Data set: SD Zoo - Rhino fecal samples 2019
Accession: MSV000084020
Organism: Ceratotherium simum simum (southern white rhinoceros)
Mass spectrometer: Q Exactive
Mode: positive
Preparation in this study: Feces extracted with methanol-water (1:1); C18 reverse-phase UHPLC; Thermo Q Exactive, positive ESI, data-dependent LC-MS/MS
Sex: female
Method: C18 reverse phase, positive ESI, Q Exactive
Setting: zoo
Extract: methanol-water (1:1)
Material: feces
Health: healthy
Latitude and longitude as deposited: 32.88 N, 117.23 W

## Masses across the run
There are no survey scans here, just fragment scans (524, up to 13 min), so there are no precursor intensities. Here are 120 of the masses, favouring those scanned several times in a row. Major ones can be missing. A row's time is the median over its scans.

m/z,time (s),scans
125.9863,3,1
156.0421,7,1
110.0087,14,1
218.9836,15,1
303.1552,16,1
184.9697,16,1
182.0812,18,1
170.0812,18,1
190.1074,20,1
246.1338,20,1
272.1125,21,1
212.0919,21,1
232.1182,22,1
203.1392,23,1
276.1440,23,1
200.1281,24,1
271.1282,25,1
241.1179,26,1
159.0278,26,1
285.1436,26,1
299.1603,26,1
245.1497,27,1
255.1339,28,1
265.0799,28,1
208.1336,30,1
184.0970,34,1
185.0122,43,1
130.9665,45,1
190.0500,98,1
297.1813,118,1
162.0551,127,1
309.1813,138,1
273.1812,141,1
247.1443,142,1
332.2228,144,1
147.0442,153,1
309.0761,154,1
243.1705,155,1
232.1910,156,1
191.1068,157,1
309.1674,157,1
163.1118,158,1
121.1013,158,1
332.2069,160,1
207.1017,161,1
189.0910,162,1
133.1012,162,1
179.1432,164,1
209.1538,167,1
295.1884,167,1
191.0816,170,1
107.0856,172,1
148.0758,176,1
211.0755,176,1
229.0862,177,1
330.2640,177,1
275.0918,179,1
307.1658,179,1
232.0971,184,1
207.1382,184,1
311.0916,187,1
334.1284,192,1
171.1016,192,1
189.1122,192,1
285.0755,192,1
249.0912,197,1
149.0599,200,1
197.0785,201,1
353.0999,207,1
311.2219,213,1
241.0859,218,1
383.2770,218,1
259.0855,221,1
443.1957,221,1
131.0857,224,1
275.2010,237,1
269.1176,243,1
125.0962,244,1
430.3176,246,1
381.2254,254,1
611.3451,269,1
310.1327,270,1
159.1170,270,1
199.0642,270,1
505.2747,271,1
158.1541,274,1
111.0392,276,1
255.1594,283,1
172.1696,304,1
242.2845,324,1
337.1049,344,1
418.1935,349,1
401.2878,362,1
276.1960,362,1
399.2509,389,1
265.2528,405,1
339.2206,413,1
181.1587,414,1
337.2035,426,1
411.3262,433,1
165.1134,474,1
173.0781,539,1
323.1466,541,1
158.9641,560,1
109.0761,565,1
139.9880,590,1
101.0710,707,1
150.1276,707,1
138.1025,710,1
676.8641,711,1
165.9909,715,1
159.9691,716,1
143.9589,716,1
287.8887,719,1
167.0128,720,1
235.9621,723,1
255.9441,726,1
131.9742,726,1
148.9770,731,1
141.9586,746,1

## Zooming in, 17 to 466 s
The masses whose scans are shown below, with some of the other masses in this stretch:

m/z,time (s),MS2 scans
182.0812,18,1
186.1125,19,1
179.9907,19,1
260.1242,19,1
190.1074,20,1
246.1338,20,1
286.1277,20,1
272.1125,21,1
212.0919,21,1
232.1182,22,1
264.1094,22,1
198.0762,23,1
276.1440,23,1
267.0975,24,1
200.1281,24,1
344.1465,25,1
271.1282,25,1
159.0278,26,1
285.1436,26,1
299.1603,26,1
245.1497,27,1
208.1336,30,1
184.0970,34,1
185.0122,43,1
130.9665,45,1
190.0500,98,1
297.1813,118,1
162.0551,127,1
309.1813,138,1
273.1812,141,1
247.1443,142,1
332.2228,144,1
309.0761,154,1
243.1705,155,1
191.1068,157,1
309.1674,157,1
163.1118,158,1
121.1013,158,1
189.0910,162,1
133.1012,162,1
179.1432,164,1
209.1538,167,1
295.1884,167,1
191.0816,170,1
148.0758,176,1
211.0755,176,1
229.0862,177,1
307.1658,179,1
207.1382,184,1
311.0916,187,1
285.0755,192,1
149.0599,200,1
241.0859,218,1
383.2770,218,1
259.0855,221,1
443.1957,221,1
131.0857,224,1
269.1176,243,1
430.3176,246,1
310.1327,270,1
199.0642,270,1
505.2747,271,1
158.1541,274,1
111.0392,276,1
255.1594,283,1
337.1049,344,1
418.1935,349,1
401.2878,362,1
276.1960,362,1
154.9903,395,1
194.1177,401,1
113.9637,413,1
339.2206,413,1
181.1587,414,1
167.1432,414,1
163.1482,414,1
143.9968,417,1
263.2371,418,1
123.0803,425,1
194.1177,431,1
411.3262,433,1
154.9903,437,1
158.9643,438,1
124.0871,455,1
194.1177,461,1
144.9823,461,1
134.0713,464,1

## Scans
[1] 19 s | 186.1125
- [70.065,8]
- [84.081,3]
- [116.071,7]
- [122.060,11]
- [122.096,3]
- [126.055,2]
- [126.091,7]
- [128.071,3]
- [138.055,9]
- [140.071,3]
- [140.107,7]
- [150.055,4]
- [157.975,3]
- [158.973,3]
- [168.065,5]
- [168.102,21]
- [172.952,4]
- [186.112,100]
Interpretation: C9H16NO3+; most likely C9H15NO3 as [M+H]+. No structure assigned. Confidence 0.80.
Annotated peaks:
- m/z 70.065 C4H8N+
- m/z 84.081 C5H10N+
- m/z 116.071 C5H10NO2+
- m/z 122.060 C7H8NO+
- m/z 122.096 C8H12N+
- m/z 126.055 C6H8NO2+
- m/z 126.091 C7H12NO+
- m/z 128.071 C6H10NO2+
- m/z 138.055 C7H8NO2+
- m/z 140.071 C7H10NO2+
- m/z 140.107 C8H14NO+
- m/z 168.102 C9H14NO2+
- m/z 186.112 C9H16NO3+ (precursor)

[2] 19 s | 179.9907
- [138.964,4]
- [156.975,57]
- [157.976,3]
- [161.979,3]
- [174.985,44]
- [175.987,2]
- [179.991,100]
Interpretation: Reads as inorganic or metal-containing ion. Confidence 0.80.

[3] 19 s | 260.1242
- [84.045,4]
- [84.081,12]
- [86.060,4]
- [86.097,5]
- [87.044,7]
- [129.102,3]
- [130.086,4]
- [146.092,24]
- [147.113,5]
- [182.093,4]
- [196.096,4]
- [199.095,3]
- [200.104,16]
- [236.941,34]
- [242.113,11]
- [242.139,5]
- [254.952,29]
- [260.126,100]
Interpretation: C10H18N3O5+; most likely C10H17N3O5 as [M+H]+. No structure assigned. This scan alone may not settle the call. Confidence 0.85.
Annotated peaks:
- m/z 84.045 C4H6NO+
- m/z 84.081 C5H10N+
- m/z 86.060 C4H8NO+
- m/z 86.097 C5H12N+
- m/z 87.044 C4H7O2+
- m/z 129.102 C6H13N2O+
- m/z 130.086 C6H12NO2+
- m/z 146.092 C5H12N3O2+
- m/z 147.113 C6H15N2O2+
- m/z 182.093 C8H12N3O2+
- m/z 200.104 C8H14N3O3+
- m/z 260.126 C10H18N3O5+ (precursor)

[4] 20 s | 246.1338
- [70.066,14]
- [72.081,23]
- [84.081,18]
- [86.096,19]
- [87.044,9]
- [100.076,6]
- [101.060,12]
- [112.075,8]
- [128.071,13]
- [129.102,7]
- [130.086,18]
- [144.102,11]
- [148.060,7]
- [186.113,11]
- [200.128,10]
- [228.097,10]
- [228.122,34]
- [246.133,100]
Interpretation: C11H20NO5+; most likely C11H19NO5 as [M+H]+. No structure assigned. Confidence 0.85.
Annotated peaks:
- m/z 70.066 C4H8N+
- m/z 72.081 C4H10N+
- m/z 84.081 C5H10N+
- m/z 86.096 C5H12N+
- m/z 87.044 C4H7O2+
- m/z 100.076 C5H10NO+
- m/z 101.060 C5H9O2+
- m/z 112.075 C6H10NO+
- m/z 128.071 C6H10NO2+
- m/z 130.086 C6H12NO2+
- m/z 144.102 C7H14NO2+
- m/z 148.060 C5H10NO4+
- m/z 186.113 C9H16NO3+
- m/z 200.128 C10H18NO3+
- m/z 246.133 C11H20NO5+ (precursor)

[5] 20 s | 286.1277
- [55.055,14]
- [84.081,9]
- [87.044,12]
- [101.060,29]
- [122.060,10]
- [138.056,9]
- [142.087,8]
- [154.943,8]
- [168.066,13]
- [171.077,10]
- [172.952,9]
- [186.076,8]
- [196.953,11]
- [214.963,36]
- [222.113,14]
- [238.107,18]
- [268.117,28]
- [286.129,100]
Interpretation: Best ion formula, uncertain: C13H20NO6+. Confidence 0.64.
Annotated peaks:
- m/z 55.055 C4H7+
- m/z 84.081 C5H10N+
- m/z 87.044 C4H7O2+
- m/z 101.060 C5H9O2+
- m/z 122.060 C7H8NO+
- m/z 138.056 C7H8NO2+
- m/z 142.087 C7H12NO2+
- m/z 168.066 C8H10NO3+
- m/z 186.076 C8H12NO4+
- m/z 222.113 C12H16NO3+
- m/z 238.107 C12H16NO4+
- m/z 268.117 C13H18NO5+
- m/z 286.129 C13H20NO6+ (precursor)

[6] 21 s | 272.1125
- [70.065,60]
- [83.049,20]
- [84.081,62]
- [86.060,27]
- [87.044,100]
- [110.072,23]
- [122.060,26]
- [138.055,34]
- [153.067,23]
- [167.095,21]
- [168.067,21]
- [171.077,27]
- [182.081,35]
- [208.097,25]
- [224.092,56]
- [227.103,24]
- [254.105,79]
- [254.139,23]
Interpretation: Mass differences fit CH2O2 + H2O to 208.097. Small ions: 138.055 C7H8NO2+, 110.072 C5H8N3+, 87.044 C4H7O2+, 86.060 C4H8NO+, 84.081 C5H10N+, 70.065 C4H8N+. Possible markers: 110.072 (histidine immonium), 84.081 (lysine or pipecolate immonium), 70.065 (proline immonium). No formula scored well. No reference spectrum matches.

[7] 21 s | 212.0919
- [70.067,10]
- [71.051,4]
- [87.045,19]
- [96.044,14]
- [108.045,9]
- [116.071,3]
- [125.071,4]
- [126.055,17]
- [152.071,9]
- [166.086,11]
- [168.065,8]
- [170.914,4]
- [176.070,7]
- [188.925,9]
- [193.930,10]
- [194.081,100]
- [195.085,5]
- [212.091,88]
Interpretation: C10H14NO4+; most likely C10H13NO4 as [M+H]+. No structure assigned. Confidence 0.90.
Annotated peaks:
- m/z 96.044 C5H6NO+
- m/z 108.045 C6H6NO+
- m/z 126.055 C6H8NO2+
- m/z 152.071 C8H10NO2+
- m/z 166.086 C9H12NO2+
- m/z 168.065 C8H10NO3+
- m/z 176.070 C10H10NO2+
- m/z 194.081 C10H12NO3+
- m/z 212.091 C10H14NO4+ (precursor)
Ranked candidates for C10H13NO4 [M+H]+:
- 4-[2-formyl-5-(hydroxymethyl)pyrrol-1-yl]butanoic acid, O=Cc1ccc(CO)n1CCCC(=O)O: 31%
- none of these: 69%

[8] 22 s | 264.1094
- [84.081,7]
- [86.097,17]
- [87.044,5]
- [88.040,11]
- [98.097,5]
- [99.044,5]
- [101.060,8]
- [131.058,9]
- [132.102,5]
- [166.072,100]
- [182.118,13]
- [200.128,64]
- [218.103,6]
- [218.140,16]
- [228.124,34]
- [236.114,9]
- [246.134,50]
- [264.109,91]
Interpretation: Ion formula C11H14N5O3+; adduct and structure open. This scan alone may not settle the call.

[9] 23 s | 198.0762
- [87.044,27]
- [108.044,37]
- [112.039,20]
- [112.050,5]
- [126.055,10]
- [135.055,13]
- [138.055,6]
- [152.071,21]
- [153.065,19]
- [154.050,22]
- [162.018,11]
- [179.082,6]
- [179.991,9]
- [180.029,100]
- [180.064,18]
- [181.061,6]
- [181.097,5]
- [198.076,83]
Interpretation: Best ion formula, uncertain: C9H12NO4+.

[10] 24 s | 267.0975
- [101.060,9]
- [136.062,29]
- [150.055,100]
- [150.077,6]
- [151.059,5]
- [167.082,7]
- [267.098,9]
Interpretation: Candidate ion formulas, none certain: C12H15N2O5+ 0.78. The first would be C12H14N2O5 as [M+H]+. If C12H15N2O5+: fragment formulas: 167.082 C8H11N2O2+, 150.055 C8H8NO2+, 101.060 C5H9O2+. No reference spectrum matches.

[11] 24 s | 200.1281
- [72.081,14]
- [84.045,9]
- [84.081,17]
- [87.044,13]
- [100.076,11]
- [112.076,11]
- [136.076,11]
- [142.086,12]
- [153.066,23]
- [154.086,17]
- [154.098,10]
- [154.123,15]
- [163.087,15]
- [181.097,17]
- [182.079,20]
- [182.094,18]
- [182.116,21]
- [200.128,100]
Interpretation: C10H18NO3+; most likely C10H17NO3 as [M+H]+. No structure assigned. Confidence 0.79.
Annotated peaks:
- m/z 72.081 C4H10N+
- m/z 84.045 C4H6NO+
- m/z 84.081 C5H10N+
- m/z 87.044 C4H7O2+
- m/z 100.076 C5H10NO+
- m/z 112.076 C6H10NO+
- m/z 136.076 C8H10NO+
- m/z 142.086 C7H12NO2+
- m/z 154.086 C8H12NO2+
- m/z 154.123 C9H16NO+
- m/z 182.094 C10H14O3+•
- m/z 200.128 C10H18NO3+ (precursor)

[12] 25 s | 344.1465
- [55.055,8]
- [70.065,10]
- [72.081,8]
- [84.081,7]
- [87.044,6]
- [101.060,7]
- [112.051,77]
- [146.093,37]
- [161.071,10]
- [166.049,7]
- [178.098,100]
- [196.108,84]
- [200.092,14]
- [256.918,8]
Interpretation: Small ions: 146.093 C5H12N3O2+, 112.051 C4H6N3O+, 101.060 C5H9O2+, 87.044 C4H7O2+, 84.081 C5H10N+, 72.081 C4H10N+, 70.065 C4H8N+, 55.055 C4H7+. Candidate ion formulas, none certain: C15H26N3O2S2+ 0.45; C14H22N3O7+ 0.09. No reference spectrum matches.

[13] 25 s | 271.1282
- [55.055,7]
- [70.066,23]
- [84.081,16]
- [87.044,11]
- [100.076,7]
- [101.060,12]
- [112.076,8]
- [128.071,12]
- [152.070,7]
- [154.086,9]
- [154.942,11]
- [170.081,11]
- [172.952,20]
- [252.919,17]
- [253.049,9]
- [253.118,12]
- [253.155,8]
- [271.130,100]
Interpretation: C12H19N2O5+; most likely C12H18N2O5 as [M+H]+. No structure assigned. This scan alone may not settle the call. Confidence 0.74.
Annotated peaks:
- m/z 55.055 C4H7+
- m/z 70.066 C4H8N+
- m/z 84.081 C5H10N+
- m/z 87.044 C4H7O2+
- m/z 100.076 C5H10NO+
- m/z 101.060 C5H9O2+
- m/z 112.076 C6H10NO+
- m/z 128.071 C6H10NO2+
- m/z 152.070 C8H10NO2+
- m/z 154.086 C8H12NO2+
- m/z 170.081 C8H12NO3+
- m/z 253.118 C12H17N2O4+
- m/z 271.130 C12H19N2O5+ (precursor)

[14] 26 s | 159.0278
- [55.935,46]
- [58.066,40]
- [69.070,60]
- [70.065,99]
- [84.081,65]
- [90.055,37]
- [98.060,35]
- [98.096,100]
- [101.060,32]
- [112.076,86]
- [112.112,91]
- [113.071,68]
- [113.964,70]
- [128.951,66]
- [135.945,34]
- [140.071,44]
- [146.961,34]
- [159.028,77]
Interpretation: No formula scored well. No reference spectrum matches.

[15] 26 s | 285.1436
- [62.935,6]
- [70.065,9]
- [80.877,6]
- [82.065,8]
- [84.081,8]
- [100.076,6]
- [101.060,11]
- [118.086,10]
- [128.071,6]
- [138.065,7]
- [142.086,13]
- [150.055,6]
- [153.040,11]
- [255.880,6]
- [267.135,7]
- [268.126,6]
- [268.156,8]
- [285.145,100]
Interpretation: Best ion formula, uncertain: C13H21N2O5+. This scan alone may not settle the call. Confidence 0.74.
Annotated peaks:
- m/z 70.065 C4H8N+
- m/z 82.065 C5H8N+
- m/z 84.081 C5H10N+
- m/z 100.076 C5H10NO+
- m/z 101.060 C5H9O2+
- m/z 118.086 C5H12NO2+
- m/z 128.071 C6H10NO2+
- m/z 142.086 C7H12NO2+
- m/z 150.055 C8H8NO2+
- m/z 285.145 C13H21N2O5+ (precursor)

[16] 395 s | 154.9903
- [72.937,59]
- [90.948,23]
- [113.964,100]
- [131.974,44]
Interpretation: Reads as inorganic or metal-containing ion. Confidence 0.80.

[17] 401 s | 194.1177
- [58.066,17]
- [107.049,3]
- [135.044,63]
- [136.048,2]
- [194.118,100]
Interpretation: Tentatively (4-carboxyphenyl)methyl-trimethylazanium, C[N+](C)(C)Cc1ccc(C(=O)O)cc1 (C11H16NO2, [M]+). Confidence 0.58.
Annotated peaks:
- m/z 58.066 C3H8N+
- m/z 107.049 C7H7O+
- m/z 135.044 C8H7O2+
- m/z 194.118 C11H16NO2+ (precursor)
Ranked candidates for C11H16NO2 [M]+:
- (4-carboxyphenyl)methyl-trimethylazanium, C[N+](C)(C)Cc1ccc(C(=O)O)cc1: 58%
- (3-carboxyphenyl)methyl-trimethylazanium, C[N+](C)(C)Cc1cccc(C(=O)O)c1: 6%
- none of these: 36%

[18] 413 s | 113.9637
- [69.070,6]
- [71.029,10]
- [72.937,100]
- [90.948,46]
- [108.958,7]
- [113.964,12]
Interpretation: Probably not a sample metabolite as such: iron adduct ion, FeC2H4NO+. Confidence 0.97.

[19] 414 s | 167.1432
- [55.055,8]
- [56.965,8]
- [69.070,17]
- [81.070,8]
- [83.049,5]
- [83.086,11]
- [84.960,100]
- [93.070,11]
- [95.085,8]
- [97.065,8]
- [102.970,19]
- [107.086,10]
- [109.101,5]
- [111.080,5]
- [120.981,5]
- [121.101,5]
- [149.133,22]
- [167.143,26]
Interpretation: Ion formula C11H19O+; adduct and structure open. Much of the strong signal is not assigned to this ion.

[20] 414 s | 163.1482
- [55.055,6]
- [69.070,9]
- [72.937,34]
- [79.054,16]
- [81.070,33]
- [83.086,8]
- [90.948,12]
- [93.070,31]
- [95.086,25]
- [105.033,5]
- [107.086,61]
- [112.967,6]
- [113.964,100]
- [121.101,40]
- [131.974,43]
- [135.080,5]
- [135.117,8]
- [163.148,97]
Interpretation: Ion formula C12H19+; adduct and structure open. Confidence 0.99.
Annotated peaks:
- m/z 55.055 C4H7+
- m/z 69.070 C5H9+
- m/z 79.054 C6H7+
- m/z 81.070 C6H9+
- m/z 83.086 C6H11+
- m/z 93.070 C7H9+
- m/z 95.086 C7H11+
- m/z 107.086 C8H11+
- m/z 121.101 C9H13+
- m/z 135.117 C10H15+
- m/z 163.148 C12H19+ (precursor)

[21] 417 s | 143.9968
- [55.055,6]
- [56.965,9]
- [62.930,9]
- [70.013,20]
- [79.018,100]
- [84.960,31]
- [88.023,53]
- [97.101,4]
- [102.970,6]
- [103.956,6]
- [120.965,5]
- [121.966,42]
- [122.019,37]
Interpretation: Small ions: 79.018 C5H3O+. No formula scored well. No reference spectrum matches.

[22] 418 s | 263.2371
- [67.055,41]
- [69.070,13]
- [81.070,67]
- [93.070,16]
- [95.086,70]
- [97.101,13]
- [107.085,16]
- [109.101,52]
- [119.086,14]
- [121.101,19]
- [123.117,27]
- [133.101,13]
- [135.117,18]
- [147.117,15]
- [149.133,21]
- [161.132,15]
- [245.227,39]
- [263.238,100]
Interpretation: Ion formula C18H31O+; adduct and structure open. Confidence 1.00. Class: Fatty Acyls.
Annotated peaks:
- m/z 67.055 C5H7+
- m/z 69.070 C5H9+
- m/z 81.070 C6H9+
- m/z 93.070 C7H9+
- m/z 95.086 C7H11+
- m/z 97.101 C7H13+
- m/z 107.085 C8H11+
- m/z 109.101 C8H13+
- m/z 119.086 C9H11+
- m/z 121.101 C9H13+
- m/z 123.117 C9H15+
- m/z 133.101 C10H13+
- m/z 135.117 C10H15+
- m/z 147.117 C11H15+
- m/z 149.133 C11H17+
- m/z 161.132 C12H17+
- m/z 245.227 C18H29+
- m/z 263.238 C18H31O+ (precursor)

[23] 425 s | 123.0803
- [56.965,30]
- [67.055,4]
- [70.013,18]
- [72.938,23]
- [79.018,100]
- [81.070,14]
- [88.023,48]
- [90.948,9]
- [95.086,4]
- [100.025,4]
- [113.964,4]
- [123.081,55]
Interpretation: C8H11O+; most likely C8H10O as [M+H]+. No structure assigned.

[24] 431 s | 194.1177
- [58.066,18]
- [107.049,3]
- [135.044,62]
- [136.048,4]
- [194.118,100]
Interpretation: Tentatively (4-carboxyphenyl)methyl-trimethylazanium, C[N+](C)(C)Cc1ccc(C(=O)O)cc1 (C11H16NO2, [M]+). Confidence 0.58.
Annotated peaks:
- m/z 58.066 C3H8N+
- m/z 107.049 C7H7O+
- m/z 135.044 C8H7O2+
- m/z 194.118 C11H16NO2+ (precursor)
Ranked candidates for C11H16NO2 [M]+:
- (4-carboxyphenyl)methyl-trimethylazanium, C[N+](C)(C)Cc1ccc(C(=O)O)cc1: 58%
- (3-carboxyphenyl)methyl-trimethylazanium, C[N+](C)(C)Cc1cccc(C(=O)O)c1: 6%
- none of these: 36%

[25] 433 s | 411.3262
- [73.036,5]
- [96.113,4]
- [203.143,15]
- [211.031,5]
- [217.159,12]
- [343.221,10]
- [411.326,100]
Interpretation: Best ion formula, uncertain: C28H43O2+. Confidence 0.81.
Annotated peaks:
- m/z 203.143 C14H19O+
- m/z 217.159 C15H21O+
- m/z 411.326 C28H43O2+ (precursor)

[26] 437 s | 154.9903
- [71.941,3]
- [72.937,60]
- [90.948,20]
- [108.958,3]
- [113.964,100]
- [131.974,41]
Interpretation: Reads as inorganic or metal-containing ion. Confidence 0.80.

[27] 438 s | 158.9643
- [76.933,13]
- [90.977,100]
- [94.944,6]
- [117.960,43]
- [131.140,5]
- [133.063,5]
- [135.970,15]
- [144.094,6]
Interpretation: Reads as salt cluster ion. Confidence 0.80.

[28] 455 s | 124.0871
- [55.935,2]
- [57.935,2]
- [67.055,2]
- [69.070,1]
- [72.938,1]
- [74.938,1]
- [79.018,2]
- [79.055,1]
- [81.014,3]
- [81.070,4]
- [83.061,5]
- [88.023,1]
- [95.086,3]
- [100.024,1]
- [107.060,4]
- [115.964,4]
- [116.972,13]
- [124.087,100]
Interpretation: Ion formula C6H10N3+; adduct and structure open.

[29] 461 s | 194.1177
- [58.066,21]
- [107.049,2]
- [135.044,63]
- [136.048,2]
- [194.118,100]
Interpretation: Tentatively (4-carboxyphenyl)methyl-trimethylazanium, C[N+](C)(C)Cc1ccc(C(=O)O)cc1 (C11H16NO2, [M]+). Confidence 0.58.
Annotated peaks:
- m/z 58.066 C3H8N+
- m/z 135.044 C8H7O2+
- m/z 194.118 C11H16NO2+ (precursor)
Ranked candidates for C11H16NO2 [M]+:
- (4-carboxyphenyl)methyl-trimethylazanium, C[N+](C)(C)Cc1ccc(C(=O)O)cc1: 58%
- (3-carboxyphenyl)methyl-trimethylazanium, C[N+](C)(C)Cc1cccc(C(=O)O)c1: 6%
- none of these: 36%

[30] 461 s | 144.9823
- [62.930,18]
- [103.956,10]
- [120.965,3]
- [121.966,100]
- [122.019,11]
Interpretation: Reads as inorganic or metal-containing ion. Confidence 0.80.

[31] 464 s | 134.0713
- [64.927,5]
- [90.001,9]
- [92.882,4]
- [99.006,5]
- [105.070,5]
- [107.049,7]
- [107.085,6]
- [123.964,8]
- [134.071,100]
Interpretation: Best ion formula, uncertain: C7H8N3+. This scan alone may not settle the call.

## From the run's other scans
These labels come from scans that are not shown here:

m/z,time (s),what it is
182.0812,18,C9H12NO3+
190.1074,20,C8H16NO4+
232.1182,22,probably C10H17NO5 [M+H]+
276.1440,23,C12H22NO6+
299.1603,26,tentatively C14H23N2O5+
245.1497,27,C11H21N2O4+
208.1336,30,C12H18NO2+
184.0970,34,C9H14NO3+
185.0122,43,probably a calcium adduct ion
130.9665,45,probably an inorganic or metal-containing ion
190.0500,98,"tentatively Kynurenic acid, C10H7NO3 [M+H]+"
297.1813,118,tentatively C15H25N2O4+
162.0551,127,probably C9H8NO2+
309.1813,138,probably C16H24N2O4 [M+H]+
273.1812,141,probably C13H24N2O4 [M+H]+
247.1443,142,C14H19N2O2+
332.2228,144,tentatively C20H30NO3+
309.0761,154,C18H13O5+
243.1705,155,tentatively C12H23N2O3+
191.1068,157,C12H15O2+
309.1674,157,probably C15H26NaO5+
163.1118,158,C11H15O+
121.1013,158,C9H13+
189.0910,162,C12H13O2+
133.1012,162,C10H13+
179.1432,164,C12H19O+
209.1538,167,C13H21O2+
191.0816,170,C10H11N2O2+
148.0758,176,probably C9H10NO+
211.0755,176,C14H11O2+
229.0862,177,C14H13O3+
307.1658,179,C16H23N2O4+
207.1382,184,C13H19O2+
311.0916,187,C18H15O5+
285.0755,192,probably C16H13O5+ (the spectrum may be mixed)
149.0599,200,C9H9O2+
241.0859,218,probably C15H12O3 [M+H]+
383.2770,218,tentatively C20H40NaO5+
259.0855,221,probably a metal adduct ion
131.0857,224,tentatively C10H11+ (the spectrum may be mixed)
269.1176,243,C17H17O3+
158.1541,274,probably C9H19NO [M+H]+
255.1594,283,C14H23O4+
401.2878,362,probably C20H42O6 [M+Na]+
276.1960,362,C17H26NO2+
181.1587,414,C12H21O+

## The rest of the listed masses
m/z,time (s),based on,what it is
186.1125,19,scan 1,probably C9H15NO3 [M+H]+
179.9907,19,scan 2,probably an inorganic or metal-containing ion
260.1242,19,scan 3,probably C10H17N3O5 [M+H]+
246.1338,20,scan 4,probably C11H19NO5 [M+H]+
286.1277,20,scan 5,tentatively C13H20NO6+
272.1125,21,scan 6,no label
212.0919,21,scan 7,probably C10H13NO4 [M+H]+
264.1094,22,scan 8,probably C11H14N5O3+
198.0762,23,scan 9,tentatively C9H12NO4+
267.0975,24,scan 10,no label
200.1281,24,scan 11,probably C10H17NO3 [M+H]+
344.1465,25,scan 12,no label
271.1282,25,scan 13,probably C12H18N2O5 [M+H]+
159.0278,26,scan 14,no label
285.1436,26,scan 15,tentatively C13H21N2O5+
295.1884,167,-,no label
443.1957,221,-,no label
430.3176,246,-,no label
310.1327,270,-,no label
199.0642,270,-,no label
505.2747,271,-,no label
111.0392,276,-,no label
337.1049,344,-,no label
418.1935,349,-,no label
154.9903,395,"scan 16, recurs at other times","probably an inorganic or metal-containing ion (perhaps background, or a peak's tail)"
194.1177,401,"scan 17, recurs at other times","tentatively (4-carboxyphenyl)methyl-trimethylazanium, C11H16NO2 [M]+, usually a lab contaminant (perhaps background, or a peak's tail)"
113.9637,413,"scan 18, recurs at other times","probably an iron adduct ion (perhaps background, or a peak's tail)"
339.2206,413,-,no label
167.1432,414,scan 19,probably C11H19O+ (the spectrum may be mixed)
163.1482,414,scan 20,C12H19+
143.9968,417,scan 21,no label
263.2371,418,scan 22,C18H31O+
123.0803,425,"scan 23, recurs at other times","probably C8H10O [M+H]+ (perhaps background, or a peak's tail)"
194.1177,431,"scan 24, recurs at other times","tentatively (4-carboxyphenyl)methyl-trimethylazanium, C11H16NO2 [M]+, usually a lab contaminant (perhaps background, or a peak's tail)"
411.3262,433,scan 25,tentatively C28H43O2+
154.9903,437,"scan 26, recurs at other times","probably an inorganic or metal-containing ion (perhaps background, or a peak's tail)"
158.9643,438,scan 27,probably a salt cluster ion
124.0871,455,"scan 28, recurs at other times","probably C6H10N3+ (perhaps background, or a peak's tail)"
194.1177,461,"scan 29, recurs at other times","tentatively (4-carboxyphenyl)methyl-trimethylazanium, C11H16NO2 [M]+, usually a lab contaminant (perhaps background, or a peak's tail)"
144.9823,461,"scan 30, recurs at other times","probably an inorganic or metal-containing ion (perhaps background, or a peak's tail)"
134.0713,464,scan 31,tentatively C7H8N3+